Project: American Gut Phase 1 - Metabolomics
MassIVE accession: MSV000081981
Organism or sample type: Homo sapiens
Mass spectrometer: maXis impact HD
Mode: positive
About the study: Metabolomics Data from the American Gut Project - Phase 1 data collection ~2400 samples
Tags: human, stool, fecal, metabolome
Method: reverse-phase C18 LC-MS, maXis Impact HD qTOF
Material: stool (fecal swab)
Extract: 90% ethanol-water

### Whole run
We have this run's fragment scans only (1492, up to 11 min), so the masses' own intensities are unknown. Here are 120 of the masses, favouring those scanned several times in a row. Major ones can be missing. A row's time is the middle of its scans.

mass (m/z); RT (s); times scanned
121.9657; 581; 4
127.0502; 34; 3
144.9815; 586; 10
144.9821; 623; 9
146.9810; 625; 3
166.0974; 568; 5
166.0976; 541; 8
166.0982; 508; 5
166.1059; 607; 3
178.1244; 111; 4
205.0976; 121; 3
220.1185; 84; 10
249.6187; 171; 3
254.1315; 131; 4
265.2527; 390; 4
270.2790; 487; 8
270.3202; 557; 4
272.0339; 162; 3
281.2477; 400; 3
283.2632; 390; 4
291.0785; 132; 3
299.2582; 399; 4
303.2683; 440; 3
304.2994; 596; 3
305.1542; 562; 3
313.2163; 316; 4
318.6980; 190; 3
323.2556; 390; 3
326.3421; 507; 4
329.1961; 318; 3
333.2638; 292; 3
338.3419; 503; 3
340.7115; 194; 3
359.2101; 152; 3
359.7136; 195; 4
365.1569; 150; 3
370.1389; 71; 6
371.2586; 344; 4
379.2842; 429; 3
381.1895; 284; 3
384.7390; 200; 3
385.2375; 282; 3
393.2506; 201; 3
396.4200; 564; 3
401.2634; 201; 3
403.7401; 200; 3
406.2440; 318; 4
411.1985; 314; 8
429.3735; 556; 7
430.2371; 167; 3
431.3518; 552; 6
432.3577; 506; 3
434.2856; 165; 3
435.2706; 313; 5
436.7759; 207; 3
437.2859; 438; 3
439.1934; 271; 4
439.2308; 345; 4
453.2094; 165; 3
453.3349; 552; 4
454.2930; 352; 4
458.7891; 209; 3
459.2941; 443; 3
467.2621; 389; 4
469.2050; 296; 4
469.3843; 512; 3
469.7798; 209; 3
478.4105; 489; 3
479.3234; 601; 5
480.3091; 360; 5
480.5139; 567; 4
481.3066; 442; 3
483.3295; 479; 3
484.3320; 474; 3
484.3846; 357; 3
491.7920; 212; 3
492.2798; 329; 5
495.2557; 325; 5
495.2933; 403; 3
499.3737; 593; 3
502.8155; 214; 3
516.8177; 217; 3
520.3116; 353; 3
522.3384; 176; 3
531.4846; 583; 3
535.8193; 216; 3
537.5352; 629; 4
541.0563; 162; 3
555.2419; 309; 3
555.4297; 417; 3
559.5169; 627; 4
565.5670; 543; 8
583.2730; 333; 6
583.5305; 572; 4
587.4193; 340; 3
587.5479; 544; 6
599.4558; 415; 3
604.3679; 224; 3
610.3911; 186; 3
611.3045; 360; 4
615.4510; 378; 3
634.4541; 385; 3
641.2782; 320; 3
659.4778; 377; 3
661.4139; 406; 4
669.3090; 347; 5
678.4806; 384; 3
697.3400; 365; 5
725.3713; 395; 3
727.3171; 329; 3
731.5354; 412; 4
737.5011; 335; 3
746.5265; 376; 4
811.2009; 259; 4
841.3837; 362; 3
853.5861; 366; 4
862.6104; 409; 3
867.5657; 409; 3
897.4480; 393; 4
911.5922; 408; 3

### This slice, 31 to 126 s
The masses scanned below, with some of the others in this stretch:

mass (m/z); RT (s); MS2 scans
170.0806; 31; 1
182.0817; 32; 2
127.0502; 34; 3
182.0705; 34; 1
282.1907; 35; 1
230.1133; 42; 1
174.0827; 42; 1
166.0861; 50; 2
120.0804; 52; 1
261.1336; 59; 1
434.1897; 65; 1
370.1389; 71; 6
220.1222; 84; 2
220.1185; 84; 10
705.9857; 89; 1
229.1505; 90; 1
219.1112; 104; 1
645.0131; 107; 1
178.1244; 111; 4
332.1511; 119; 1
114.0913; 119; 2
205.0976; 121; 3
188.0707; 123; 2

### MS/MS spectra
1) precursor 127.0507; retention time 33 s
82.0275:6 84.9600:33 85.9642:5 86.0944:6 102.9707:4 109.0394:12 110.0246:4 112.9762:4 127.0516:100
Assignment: Losses from the precursor: NH3 to 110.0246, H2O to 109.0394. By mass alone: 109.0394 C5H5N2O+.

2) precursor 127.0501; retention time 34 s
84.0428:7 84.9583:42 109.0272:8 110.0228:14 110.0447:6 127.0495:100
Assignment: C5H7N2O2+; most likely C5H6N2O2 as [M+H]+. No structure assigned.

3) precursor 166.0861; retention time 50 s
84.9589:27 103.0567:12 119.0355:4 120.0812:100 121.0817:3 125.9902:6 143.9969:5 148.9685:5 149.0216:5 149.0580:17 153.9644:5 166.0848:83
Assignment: C9H11NO2, seen as [M+H]+; assigned to Phenylalanine, NC(Cc1ccccc1)C(=O)O. Likely class: Carboxylic acids and derivatives. A better scan would help confirm this.
Ranked candidates for C9H11NO2 [M+H]+: 0.92 Phenylalanine, NC(Cc1ccccc1)C(=O)O | 0.08 other

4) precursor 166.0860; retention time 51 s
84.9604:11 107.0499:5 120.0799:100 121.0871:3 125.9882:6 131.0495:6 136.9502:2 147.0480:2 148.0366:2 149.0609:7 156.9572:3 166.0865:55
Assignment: [M+H]+ of C9H11NO2, probably Phenylalanine, NC(Cc1ccccc1)C(=O)O. A better scan would help confirm this.
Ranked candidates for C9H11NO2 [M+H]+: 0.75 Phenylalanine, NC(Cc1ccccc1)C(=O)O | 0.25 other

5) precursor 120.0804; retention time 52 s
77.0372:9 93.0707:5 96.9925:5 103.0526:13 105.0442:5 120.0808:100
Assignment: The ion is C8H10N+.

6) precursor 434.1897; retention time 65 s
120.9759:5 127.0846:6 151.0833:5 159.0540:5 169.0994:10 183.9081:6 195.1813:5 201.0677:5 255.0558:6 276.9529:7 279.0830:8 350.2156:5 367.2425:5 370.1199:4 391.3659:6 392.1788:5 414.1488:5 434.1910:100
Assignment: Tentative composition C25H28N3O2S+. A better scan would help confirm this.

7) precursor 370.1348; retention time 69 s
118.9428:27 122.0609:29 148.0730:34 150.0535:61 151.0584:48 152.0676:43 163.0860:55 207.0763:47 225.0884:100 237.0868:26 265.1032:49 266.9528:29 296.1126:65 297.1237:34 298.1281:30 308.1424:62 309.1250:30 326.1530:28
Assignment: No confident match or formula.

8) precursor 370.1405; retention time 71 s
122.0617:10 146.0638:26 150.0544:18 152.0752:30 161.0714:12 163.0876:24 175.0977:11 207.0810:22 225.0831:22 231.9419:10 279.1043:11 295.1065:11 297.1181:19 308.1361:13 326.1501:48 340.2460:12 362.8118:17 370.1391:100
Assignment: Losses from the precursor: CO2 to 326.1501, C2H5NO2 to 295.1065.

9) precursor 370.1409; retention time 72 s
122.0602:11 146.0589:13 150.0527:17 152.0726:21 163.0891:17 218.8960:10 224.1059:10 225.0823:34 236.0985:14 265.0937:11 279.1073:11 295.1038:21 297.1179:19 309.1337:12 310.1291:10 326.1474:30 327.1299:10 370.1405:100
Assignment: By mass alone: 122.0602 C7H8NO+.

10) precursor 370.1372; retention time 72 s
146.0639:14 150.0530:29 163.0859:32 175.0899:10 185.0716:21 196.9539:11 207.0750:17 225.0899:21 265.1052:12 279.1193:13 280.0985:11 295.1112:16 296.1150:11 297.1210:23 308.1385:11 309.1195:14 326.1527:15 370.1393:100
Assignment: Tentative composition C17H19F3N3O3+.

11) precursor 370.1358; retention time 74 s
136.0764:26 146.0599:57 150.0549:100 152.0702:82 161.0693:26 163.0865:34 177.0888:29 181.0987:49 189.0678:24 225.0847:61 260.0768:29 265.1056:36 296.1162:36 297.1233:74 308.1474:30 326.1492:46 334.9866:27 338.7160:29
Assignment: By mass alone: 136.0764 C8H10NO+. Often a marker: 136.0764 (tyrosine immonium); isomers are possible.

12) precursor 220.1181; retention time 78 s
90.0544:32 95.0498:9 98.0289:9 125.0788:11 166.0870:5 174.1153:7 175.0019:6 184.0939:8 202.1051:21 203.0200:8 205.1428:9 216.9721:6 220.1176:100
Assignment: C9H18NO5+; most likely C9H17NO5 as [M+H]+. No structure assigned.

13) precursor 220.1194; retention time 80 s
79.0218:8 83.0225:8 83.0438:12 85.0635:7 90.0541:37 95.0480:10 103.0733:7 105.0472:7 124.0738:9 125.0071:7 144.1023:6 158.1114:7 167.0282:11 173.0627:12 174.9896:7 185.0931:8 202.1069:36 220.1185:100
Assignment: The ion is C9H18NO5+. A better scan would help confirm this.

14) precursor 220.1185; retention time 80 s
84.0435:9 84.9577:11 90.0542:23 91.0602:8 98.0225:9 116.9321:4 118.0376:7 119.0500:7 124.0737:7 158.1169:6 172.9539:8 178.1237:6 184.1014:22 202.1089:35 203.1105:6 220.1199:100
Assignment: Losses from the precursor: H2O to 202.1089. By mass alone: 90.0542 C3H8NO2+, 84.0435 C4H6NO+. Often a marker: 84.0435 (glutamate or glutamine fragment); isomers are possible.

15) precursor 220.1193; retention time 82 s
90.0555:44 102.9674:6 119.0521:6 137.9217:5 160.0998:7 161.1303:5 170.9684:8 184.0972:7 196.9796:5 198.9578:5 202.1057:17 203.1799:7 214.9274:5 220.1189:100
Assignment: The ion is C9H18NO5+. A better scan would help confirm this.

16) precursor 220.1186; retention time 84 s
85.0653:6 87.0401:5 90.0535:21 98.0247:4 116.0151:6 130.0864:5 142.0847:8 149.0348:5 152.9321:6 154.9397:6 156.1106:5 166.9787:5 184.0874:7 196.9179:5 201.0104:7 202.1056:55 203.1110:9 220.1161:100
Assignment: Tentative composition C9H18NO5+.

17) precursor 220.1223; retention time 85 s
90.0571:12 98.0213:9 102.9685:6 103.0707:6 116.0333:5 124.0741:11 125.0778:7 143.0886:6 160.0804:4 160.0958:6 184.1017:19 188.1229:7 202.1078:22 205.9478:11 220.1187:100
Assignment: Losses from the precursor: 2 H2O to 184.1017.

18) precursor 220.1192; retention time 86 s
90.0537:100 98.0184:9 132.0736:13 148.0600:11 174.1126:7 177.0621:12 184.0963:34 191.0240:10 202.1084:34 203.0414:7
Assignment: Losses from the precursor: H2O to 202.1084. By mass alone: 174.1126 C8H16NO3+.

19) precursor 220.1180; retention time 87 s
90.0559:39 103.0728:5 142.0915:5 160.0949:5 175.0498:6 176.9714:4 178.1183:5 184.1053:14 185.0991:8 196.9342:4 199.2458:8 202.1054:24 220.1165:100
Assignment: The ion is C9H18NO5+.

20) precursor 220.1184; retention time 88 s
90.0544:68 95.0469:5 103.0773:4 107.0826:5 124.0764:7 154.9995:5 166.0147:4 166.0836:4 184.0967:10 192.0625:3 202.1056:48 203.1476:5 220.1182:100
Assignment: [M+H]+ of C9H17NO5, probably pantothenic acid, CC(C)(CO)C(O)C(=O)NCCC(=O)O. Likely class: Organooxygen compounds. A better scan would help confirm this.
Ranked candidates for C9H17NO5 [M+H]+: 0.86 pantothenic acid, CC(C)(CO)C(O)C(=O)NCCC(=O)O | 0.14 other

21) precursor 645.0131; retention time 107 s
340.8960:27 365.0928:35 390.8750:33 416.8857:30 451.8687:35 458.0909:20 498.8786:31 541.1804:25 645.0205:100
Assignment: Likely inorganic or metal-containing ion.

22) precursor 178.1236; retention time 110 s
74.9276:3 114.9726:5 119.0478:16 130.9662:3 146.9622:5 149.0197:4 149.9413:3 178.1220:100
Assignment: The ion is C11H16NO+. A better scan would help confirm this.

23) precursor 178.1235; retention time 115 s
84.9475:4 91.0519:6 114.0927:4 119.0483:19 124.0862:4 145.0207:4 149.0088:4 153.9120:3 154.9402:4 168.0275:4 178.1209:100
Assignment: The ion is C11H16NO+. A better scan would help confirm this.

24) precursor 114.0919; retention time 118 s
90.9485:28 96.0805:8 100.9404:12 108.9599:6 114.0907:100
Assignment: The ion is C6H12NO+. A better scan would help confirm this.

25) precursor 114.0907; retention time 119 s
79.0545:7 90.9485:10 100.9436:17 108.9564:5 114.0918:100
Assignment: The ion is C6H12NO+. A better scan would help confirm this.

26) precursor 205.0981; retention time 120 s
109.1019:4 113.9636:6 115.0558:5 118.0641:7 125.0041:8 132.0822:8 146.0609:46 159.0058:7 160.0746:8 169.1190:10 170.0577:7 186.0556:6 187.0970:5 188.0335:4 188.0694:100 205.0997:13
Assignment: [M+H]+ of C11H12N2O2, probably Tryptophan, NC(Cc1c[nH]c2ccccc12)C(=O)O. A better scan would help confirm this.
Ranked candidates for C11H12N2O2 [M+H]+: 0.77 Tryptophan, NC(Cc1c[nH]c2ccccc12)C(=O)O | 0.23 other

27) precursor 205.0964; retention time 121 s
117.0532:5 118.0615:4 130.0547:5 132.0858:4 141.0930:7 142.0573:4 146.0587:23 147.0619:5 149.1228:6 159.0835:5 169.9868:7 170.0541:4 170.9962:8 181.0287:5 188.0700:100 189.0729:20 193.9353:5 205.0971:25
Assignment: Tentatively Tryptophan, NC(Cc1c[nH]c2ccccc12)C(=O)O (C11H12N2O2, [M+H]+). A better scan would help confirm this.
Ranked candidates for C11H12N2O2 [M+H]+: 0.69 Tryptophan, NC(Cc1c[nH]c2ccccc12)C(=O)O | 0.04 2-(1H-indol-3-ylmethylamino)acetic acid, O=C(O)CNCc1c[nH]c2ccccc12 | 0.27 other

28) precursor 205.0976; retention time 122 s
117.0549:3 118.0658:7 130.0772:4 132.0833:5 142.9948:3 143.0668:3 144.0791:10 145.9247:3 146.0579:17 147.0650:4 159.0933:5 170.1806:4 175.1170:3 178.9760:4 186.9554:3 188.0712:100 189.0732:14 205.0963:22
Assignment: [M+H]+ of C11H12N2O2, probably Tryptophan, NC(Cc1c[nH]c2ccccc12)C(=O)O. A better scan would help confirm this.
Ranked candidates for C11H12N2O2 [M+H]+: 0.87 Tryptophan, NC(Cc1c[nH]c2ccccc12)C(=O)O | 0.13 other

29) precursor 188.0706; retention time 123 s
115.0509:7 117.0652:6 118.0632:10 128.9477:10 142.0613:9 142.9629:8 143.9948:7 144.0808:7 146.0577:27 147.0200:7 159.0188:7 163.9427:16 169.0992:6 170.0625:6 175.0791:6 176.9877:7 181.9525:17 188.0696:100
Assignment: Appears at about the same time as scan 26, and the two masses fit one molecule, C11H12N2O2, as [M+H]+ there and [M+H-NH3]+ here. The ion is then C11H10NO2+.

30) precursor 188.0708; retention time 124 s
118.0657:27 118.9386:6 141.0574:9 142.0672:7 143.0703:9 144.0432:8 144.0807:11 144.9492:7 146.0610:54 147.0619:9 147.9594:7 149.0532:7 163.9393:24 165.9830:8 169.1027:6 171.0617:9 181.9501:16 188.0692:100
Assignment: Comes out with scan 26, and together they fit one molecule, C11H12N2O2, as [M+H]+ there and [M+H-NH3]+ here. The ion is then C11H10NO2+.

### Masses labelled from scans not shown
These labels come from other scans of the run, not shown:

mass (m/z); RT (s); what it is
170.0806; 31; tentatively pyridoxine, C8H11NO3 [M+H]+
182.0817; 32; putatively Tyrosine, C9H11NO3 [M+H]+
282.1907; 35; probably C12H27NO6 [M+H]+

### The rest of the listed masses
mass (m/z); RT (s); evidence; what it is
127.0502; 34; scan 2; probably C5H6N2O2 [M+H]+
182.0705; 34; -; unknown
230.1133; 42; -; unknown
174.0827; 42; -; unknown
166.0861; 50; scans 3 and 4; likely Phenylalanine, C9H11NO2 [M+H]+
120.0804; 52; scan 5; probably C8H10N+
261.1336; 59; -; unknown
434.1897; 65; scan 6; tentatively C25H28N3O2S+
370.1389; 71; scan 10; tentatively C17H19F3N3O3+
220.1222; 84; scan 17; unknown
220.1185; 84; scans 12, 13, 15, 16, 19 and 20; likely pantothenic acid, C9H17NO5 [M+H]+
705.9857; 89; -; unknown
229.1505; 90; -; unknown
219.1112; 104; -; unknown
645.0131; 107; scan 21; probably an inorganic or metal-containing ion
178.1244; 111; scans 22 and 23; probably C11H16NO+
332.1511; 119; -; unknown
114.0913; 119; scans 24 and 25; probably C6H12NO+
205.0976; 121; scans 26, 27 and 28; likely Tryptophan, C11H12N2O2 [M+H]+
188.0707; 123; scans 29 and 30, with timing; probably [M+H-NH3]+ of the molecule that gives 205.0976 (likely Tryptophan)

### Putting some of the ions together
- At 121 s, 2 masses probably come from one molecule, likely Tryptophan (C11H12N2O2): 205.0976 [M+H]+ and 188.0707 [M+H-NH3]+.